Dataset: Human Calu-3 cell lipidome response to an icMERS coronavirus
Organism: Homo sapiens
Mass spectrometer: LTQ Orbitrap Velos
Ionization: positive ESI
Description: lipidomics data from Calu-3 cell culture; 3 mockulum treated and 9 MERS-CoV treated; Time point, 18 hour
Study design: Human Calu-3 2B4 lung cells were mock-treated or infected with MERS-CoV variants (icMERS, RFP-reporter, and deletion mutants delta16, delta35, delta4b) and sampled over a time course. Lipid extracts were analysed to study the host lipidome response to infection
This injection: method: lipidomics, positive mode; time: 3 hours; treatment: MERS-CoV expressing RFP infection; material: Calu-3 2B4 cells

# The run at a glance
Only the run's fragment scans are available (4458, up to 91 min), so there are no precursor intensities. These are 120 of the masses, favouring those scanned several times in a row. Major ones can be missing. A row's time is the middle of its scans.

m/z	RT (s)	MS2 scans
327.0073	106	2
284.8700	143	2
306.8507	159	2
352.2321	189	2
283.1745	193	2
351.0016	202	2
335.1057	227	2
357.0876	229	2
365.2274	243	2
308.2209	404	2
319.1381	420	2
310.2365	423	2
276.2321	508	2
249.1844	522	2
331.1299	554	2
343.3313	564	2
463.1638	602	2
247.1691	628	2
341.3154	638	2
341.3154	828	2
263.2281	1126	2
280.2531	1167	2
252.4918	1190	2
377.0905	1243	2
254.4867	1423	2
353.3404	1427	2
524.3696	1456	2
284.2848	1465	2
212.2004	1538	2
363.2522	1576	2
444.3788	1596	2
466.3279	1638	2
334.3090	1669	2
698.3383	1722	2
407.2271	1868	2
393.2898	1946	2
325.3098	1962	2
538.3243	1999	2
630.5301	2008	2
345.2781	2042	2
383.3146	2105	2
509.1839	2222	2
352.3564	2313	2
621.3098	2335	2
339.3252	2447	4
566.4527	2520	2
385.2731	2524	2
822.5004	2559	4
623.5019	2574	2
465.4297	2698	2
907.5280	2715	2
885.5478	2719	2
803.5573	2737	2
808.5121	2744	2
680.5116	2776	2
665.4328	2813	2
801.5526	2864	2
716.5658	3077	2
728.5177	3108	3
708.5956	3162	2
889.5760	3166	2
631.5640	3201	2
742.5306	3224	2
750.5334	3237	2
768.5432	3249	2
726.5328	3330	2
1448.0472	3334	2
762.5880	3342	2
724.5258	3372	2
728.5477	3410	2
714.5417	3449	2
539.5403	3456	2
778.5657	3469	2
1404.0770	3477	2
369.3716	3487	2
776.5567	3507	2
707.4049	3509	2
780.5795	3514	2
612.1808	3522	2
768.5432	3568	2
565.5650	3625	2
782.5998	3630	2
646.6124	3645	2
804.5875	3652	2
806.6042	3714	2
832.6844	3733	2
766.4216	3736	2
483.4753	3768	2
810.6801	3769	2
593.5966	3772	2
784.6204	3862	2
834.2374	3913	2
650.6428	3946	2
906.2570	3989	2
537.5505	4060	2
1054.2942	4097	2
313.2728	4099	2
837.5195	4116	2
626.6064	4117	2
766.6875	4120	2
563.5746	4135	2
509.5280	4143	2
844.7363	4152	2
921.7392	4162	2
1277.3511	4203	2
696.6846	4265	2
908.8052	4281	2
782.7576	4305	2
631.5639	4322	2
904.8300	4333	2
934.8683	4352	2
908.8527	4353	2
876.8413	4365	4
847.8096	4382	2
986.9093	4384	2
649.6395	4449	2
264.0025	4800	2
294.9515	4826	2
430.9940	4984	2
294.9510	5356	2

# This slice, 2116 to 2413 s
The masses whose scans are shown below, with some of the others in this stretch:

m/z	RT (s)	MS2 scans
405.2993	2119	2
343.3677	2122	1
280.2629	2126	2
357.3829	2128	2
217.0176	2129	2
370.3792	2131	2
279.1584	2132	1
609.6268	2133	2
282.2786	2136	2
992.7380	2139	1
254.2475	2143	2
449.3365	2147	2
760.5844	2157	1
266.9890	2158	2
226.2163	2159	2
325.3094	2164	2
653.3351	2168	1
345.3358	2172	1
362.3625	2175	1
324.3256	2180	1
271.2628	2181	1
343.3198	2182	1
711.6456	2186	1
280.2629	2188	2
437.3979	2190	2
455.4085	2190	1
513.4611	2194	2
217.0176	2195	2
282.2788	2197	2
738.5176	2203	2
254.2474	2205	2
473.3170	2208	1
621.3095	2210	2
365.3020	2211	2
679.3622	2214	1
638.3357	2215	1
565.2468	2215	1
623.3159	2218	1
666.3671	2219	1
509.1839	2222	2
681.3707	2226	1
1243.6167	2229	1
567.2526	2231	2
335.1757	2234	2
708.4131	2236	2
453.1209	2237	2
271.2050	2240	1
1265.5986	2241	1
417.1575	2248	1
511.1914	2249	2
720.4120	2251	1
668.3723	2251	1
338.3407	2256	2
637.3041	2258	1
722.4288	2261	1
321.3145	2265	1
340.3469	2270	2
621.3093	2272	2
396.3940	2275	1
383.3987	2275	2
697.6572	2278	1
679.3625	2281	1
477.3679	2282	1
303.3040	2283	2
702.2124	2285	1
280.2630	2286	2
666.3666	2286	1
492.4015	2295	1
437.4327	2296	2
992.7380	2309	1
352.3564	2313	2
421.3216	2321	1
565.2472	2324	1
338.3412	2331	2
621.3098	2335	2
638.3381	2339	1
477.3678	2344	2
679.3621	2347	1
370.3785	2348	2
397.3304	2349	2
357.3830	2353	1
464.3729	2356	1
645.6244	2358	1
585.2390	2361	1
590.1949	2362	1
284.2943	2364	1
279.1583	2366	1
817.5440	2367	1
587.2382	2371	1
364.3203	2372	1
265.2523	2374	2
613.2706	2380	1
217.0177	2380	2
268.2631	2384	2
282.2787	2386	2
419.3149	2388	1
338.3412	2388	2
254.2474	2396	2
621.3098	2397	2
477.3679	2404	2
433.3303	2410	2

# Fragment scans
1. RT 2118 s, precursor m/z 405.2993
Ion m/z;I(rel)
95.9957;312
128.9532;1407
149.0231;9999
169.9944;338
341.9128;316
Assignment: Best ion formula, uncertain: C25H41O4+. Class: Benzene and substituted derivatives. A better scan would help confirm this.
Peaks: 149.0231 C8H5O3+

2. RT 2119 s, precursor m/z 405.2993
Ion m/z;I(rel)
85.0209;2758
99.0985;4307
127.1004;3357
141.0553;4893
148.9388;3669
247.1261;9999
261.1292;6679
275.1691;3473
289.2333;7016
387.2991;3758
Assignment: Best ion formula, uncertain: C25H41O4+. A better scan would help confirm this. Much of the strong signal is not assigned to this ion.

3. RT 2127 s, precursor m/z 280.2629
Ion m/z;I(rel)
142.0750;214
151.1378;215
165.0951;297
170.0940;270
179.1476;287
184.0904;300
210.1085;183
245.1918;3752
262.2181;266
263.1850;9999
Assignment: Best ion formula, uncertain: C18H34NO+. Possibly formed in the source. Much of the strong signal is not assigned to this ion.

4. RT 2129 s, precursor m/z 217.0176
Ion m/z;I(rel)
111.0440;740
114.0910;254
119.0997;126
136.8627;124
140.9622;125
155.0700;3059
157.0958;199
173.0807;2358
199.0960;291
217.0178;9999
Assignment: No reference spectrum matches. No confident formula. By mass alone: 111.0440 C6H7O2+.

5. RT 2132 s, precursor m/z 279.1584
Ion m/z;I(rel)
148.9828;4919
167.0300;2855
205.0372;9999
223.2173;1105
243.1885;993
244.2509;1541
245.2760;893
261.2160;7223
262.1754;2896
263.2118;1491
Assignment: Ion formula C16H23O4+; adduct and structure open. A better scan would help confirm this. Much of the strong signal is not assigned to this ion.

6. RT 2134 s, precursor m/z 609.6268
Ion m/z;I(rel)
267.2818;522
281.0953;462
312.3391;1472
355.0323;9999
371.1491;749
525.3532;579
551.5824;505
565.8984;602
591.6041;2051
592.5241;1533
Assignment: Reads as siloxane background ion. A better scan would help confirm this.

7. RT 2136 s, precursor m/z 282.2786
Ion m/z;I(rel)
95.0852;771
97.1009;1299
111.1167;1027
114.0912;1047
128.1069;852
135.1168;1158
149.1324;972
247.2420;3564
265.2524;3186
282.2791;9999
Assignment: Tentatively the lipid FA 18:1 amide (C18H35NO, [M+H]+).
Peaks: 282.2791 C18H36NO+ precursor; 265.2524 C18H33O+ (NH3 lost); 247.2420 C18H31+ (H2O + NH3 lost); 149.1324 C11H17+; 135.1168 C10H15+; 128.1069 C7H14NO+ (C11H22 lost); 114.0912 C6H12NO+ (C12H24 lost); 111.1167 C8H15+ (C10H21NO lost); 97.1009 C7H13+ (C11H23NO lost); 95.0852 C7H11+ (C11H25NO lost)

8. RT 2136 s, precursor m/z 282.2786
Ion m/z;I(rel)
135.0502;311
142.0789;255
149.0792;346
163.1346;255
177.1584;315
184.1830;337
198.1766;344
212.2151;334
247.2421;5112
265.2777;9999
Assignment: Best ion formula, uncertain: C18H36NO+.

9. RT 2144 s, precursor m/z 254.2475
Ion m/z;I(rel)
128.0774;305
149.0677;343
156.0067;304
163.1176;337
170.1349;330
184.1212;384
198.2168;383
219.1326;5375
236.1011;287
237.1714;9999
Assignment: Ion formula C16H32NO+; adduct and structure open. A better scan would help confirm this. Much of the strong signal is not assigned to this ion.

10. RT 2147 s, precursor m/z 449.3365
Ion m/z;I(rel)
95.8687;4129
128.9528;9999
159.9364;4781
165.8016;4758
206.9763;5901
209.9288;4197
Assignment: Best ion formula, uncertain: C26H45N2O4+. A better scan would help confirm this.

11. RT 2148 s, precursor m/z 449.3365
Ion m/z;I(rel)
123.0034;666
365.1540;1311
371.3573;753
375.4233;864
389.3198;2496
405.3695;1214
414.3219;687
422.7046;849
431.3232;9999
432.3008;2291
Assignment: Best ion formula, uncertain: C26H45N2O4+.

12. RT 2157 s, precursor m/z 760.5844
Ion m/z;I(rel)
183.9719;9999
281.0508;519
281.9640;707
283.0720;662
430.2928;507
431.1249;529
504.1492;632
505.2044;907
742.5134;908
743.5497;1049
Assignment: Ion formula C42H83NO8P+; adduct and structure open. A better scan would help confirm this. Much of the strong signal is not assigned to this ion.

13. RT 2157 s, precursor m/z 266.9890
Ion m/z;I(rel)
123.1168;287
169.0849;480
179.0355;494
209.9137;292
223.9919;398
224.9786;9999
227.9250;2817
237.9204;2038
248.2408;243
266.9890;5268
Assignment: Reads as inorganic or metal-containing ion.

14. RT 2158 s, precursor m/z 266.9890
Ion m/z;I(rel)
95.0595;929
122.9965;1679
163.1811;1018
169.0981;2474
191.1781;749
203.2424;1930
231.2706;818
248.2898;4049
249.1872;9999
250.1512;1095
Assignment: Reads as inorganic or metal-containing ion. A better scan would help confirm this.

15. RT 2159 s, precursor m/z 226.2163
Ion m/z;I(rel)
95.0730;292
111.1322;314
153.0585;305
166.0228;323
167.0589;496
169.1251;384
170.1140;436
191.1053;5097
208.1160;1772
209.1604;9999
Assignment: Ion formula C14H28NO+; adduct and structure open. A better scan would help confirm this. Much of the strong signal is not assigned to this ion.

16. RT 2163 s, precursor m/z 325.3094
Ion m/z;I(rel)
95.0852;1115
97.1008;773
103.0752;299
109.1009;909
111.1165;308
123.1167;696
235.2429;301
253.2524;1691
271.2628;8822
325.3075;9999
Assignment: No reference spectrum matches. Ranked ion formulas (unconfirmed): C21H41O2+, score 0.89. Top candidate: [M+H]+ of C21H40O2. Assuming C21H41O2+: fragments: 271.2628 C17H35O2+, 253.2524 C17H33O+, 123.1167 C9H15+, 109.1009 C8H13+, 97.1008 C7H13+, 95.0852 C7H11+.

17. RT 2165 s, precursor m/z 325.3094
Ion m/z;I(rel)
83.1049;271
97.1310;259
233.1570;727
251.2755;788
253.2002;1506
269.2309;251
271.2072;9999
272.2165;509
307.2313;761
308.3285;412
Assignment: Ion formula C21H41O2+; adduct and structure open. A better scan would help confirm this.

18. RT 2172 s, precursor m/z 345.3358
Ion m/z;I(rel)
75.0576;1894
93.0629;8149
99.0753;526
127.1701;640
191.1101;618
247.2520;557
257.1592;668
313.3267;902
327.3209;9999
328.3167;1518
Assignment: Best ion formula, uncertain: C21H45O3+. A better scan would help confirm this.

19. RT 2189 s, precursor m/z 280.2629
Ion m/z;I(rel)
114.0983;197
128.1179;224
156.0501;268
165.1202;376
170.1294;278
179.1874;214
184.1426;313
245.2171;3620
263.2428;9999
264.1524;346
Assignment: Best ion formula, uncertain: C18H34NO+. Much of the strong signal is not assigned to this ion.

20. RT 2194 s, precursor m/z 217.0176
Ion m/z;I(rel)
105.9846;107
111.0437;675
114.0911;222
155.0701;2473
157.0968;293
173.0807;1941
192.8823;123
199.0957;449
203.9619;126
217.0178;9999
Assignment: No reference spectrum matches. No confident formula. By mass alone: 111.0437 C6H7O2+.

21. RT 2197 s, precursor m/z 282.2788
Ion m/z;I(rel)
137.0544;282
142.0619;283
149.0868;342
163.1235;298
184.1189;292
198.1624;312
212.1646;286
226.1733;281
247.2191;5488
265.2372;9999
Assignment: Best ion formula, uncertain: C18H36NO+. Much of the strong signal is not assigned to this ion.

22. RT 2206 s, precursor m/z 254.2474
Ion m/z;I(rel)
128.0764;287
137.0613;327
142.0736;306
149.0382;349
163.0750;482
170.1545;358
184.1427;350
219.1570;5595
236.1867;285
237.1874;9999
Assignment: Ion formula C16H32NO+; adduct and structure open. A better scan would help confirm this. Much of the strong signal is not assigned to this ion.

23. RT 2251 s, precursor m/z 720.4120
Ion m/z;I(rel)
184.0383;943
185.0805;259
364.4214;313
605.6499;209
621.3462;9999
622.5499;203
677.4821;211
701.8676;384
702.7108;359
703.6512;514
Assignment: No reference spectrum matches. Ranked ion formulas (unconfirmed): C39H62NO9S+, score 0.27.

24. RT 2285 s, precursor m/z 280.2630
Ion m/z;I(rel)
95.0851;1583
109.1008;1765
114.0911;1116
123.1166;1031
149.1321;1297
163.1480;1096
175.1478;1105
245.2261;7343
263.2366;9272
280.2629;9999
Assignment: Likely the lipid FA 18:2 amide (C18H33NO, [M+H]+).
Peaks: 280.2629 C18H34NO+ precursor; 263.2366 C18H31O+ (NH3 lost); 245.2261 C18H29+ (H2O + NH3 lost); 163.1480 C12H19+ (C6H15NO lost); 149.1321 C11H17+ (C7H17NO lost); 123.1166 C9H15+ (C9H19NO lost); 114.0911 C6H12NO+ (C12H22 lost); 109.1008 C8H13+ (C10H21NO lost); 95.0851 C7H11+ (C11H23NO lost)

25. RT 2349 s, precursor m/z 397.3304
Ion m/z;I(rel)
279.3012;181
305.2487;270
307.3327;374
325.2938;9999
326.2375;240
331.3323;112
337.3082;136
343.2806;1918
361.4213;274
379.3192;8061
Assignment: Ion formula C24H45O4+; adduct and structure open. A better scan would help confirm this. Much of the strong signal is not assigned to this ion.

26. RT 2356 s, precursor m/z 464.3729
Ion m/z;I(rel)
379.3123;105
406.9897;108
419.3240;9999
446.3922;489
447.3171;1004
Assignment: Best ion formula, uncertain: C28H50NO4+. Much of the strong signal is not assigned to this ion.

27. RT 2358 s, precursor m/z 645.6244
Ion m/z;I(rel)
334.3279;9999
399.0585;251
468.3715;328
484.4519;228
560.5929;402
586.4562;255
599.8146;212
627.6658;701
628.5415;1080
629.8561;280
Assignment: Best ion formula, uncertain: C40H82N2NaO2+. This ion alone may not settle the call. Much of the strong signal is not assigned to this ion.

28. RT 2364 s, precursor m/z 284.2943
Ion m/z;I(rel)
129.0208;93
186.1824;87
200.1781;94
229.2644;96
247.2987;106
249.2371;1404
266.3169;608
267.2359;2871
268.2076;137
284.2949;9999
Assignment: Best ion formula, uncertain: C18H38NO+.

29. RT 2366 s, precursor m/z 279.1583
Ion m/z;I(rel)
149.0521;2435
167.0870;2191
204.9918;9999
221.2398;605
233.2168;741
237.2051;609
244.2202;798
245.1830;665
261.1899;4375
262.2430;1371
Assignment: Ion formula C16H23O4+; adduct and structure open. A better scan would help confirm this.

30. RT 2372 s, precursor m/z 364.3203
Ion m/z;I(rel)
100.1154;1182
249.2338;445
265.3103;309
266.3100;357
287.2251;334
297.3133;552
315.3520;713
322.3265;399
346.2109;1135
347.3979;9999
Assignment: Best ion formula, uncertain: C23H42NO2+. Much of the strong signal is not assigned to this ion.

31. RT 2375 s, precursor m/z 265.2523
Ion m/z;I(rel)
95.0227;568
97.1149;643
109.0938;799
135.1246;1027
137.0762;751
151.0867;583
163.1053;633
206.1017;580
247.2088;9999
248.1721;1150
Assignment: Ion formula C18H33O+; adduct and structure open. A better scan would help confirm this. Much of the strong signal is not assigned to this ion.

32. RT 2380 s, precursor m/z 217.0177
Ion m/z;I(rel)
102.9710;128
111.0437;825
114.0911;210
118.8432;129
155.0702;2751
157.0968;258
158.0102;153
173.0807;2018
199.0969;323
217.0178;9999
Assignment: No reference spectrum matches. No confident formula. By mass alone: 111.0437 C6H7O2+.

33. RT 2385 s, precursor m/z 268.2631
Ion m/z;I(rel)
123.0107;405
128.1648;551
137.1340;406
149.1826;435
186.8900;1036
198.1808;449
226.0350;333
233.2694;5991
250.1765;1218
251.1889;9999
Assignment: Ion formula C17H34NO+; adduct and structure open. A better scan would help confirm this. Much of the strong signal is not assigned to this ion.

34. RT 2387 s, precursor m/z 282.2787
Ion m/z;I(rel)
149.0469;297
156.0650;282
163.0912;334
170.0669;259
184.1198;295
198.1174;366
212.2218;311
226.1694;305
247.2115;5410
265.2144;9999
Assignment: Best ion formula, uncertain: C18H36NO+. A better scan would help confirm this. Much of the strong signal is not assigned to this ion.

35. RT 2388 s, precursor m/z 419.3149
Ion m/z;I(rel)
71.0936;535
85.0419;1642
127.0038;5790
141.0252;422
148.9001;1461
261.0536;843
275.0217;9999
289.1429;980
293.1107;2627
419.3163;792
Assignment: Best ion formula, uncertain: C26H43O4+. A better scan would help confirm this. Much of the strong signal is not assigned to this ion.

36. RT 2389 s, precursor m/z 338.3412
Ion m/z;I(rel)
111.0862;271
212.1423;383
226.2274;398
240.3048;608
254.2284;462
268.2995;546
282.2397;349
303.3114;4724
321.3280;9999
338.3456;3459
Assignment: Ion formula C22H44NO+; adduct and structure open. A better scan would help confirm this. Much of the strong signal is not assigned to this ion.

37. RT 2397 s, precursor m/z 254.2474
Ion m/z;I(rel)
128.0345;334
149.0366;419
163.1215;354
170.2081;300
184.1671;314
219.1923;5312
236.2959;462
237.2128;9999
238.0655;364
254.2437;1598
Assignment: Ion formula C16H32NO+; adduct and structure open. A better scan would help confirm this. Much of the strong signal is not assigned to this ion.

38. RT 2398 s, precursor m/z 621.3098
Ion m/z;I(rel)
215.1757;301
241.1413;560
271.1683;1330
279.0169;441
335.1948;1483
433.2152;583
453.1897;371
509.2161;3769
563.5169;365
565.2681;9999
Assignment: Ion formula C33H51O7P2+; adduct and structure open. A better scan would help confirm this.

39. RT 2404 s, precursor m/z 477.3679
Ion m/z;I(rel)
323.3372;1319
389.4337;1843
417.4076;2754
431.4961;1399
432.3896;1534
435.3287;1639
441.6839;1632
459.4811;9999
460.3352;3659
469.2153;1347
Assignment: Best ion formula, uncertain: C28H49N2O4+. A better scan would help confirm this.

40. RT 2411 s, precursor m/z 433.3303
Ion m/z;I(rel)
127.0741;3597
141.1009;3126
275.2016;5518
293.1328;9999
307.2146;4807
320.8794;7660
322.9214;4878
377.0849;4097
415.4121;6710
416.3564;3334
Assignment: Best ion formula, uncertain: C27H45O4+. A better scan would help confirm this. Much of the strong signal is not assigned to this ion.

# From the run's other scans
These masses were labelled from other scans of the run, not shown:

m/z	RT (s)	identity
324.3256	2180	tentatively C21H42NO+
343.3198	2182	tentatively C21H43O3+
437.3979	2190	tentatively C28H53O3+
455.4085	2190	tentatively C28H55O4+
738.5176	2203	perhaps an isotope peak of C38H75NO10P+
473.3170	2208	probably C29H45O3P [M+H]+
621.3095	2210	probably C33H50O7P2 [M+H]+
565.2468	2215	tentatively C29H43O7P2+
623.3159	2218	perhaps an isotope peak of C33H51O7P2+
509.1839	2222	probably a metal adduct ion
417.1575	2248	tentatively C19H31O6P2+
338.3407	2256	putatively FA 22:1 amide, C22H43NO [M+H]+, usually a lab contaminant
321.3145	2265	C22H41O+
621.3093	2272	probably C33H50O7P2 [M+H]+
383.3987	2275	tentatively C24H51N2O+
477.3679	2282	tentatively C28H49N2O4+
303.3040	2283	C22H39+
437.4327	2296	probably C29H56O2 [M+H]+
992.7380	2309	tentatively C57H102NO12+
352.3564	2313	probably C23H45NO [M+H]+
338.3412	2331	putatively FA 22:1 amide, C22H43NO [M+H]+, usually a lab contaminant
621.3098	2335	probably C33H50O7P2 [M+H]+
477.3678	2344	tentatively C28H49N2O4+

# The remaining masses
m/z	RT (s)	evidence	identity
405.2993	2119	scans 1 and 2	tentatively C25H41O4+
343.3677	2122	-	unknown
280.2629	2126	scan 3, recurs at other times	tentatively C18H34NO+ (the spectrum may be mixed) (perhaps background, or a peak's tail)
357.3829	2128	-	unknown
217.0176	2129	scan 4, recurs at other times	unknown (perhaps background, or a peak's tail)
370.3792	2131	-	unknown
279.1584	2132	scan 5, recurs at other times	probably C16H23O4+ (the spectrum may be mixed) (perhaps background, or a peak's tail)
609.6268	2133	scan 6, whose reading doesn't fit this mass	unknown
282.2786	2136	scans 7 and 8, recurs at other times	tentatively FA 18:1 amide, C18H35NO [M+H]+, usually a lab contaminant (perhaps background, or a peak's tail)
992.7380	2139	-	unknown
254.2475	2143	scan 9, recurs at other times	probably C16H32NO+ (the spectrum may be mixed) (perhaps background, or a peak's tail)
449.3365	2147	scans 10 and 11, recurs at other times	tentatively C26H45N2O4+ (perhaps background, or a peak's tail)
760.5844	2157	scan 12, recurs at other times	probably C42H83NO8P+ (the spectrum may be mixed) (perhaps background, or a peak's tail)
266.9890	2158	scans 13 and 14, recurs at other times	probably an inorganic or metal-containing ion (perhaps background, or a peak's tail)
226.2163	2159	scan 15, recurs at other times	probably C14H28NO+ (the spectrum may be mixed) (perhaps background, or a peak's tail)
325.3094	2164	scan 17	probably C21H41O2+
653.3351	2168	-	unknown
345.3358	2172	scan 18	tentatively C21H45O3+
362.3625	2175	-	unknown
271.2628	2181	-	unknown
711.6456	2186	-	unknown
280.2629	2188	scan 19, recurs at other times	tentatively C18H34NO+ (the spectrum may be mixed) (perhaps background, or a peak's tail)
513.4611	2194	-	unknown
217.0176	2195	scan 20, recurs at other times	unknown (perhaps background, or a peak's tail)
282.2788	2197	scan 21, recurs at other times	tentatively C18H36NO+ (the spectrum may be mixed) (perhaps background, or a peak's tail)
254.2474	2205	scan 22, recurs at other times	probably C16H32NO+ (the spectrum may be mixed) (perhaps background, or a peak's tail)
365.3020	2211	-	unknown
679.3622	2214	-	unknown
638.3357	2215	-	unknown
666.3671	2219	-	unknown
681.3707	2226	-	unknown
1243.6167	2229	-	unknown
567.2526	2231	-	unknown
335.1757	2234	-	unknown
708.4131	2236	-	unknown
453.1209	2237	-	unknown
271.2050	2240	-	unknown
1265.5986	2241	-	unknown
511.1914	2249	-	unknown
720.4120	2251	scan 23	unknown
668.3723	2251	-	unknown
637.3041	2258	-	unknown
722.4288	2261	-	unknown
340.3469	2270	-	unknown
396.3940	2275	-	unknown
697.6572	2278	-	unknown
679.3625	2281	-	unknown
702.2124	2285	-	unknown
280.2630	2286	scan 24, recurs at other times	likely FA 18:2 amide, C18H33NO [M+H]+ (perhaps background, or a peak's tail)
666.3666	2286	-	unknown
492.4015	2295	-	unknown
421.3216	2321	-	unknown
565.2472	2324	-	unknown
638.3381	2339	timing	probably [M+NH4]+ of the molecule that gives 621.3098 (C33H50O7P2)
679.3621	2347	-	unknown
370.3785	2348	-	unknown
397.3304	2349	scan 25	probably C24H45O4+ (the spectrum may be mixed)
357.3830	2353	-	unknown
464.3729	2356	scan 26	tentatively C28H50NO4+ (the spectrum may be mixed)
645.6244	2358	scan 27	tentatively C40H82N2NaO2+ (the spectrum may be mixed)
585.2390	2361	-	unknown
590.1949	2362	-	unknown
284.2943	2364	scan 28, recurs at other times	tentatively C18H38NO+ (perhaps background, or a peak's tail)
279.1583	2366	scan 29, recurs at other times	probably C16H23O4+ (perhaps background, or a peak's tail)
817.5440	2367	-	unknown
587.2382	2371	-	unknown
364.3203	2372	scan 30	tentatively C23H42NO2+ (the spectrum may be mixed)
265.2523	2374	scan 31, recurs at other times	probably C18H33O+ (the spectrum may be mixed) (perhaps background, or a peak's tail)
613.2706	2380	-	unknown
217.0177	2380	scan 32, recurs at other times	unknown (perhaps background, or a peak's tail)
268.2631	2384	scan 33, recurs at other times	probably C17H34NO+ (the spectrum may be mixed) (perhaps background, or a peak's tail)
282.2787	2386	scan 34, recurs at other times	tentatively C18H36NO+ (the spectrum may be mixed) (perhaps background, or a peak's tail)
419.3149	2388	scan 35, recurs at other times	tentatively C26H43O4+ (the spectrum may be mixed) (perhaps background, or a peak's tail)
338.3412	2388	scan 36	probably C22H44NO+ (the spectrum may be mixed)
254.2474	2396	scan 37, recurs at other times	probably C16H32NO+ (the spectrum may be mixed) (perhaps background, or a peak's tail)
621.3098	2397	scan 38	probably C33H51O7P2+
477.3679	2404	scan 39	tentatively C28H49N2O4+
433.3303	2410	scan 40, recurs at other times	tentatively C27H45O4+ (the spectrum may be mixed) (perhaps background, or a peak's tail)

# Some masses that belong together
- At 2335 s, 2 masses probably come from one molecule, C33H50O7P2: 621.3098 [M+H]+ and 638.3381 [M+NH4]+.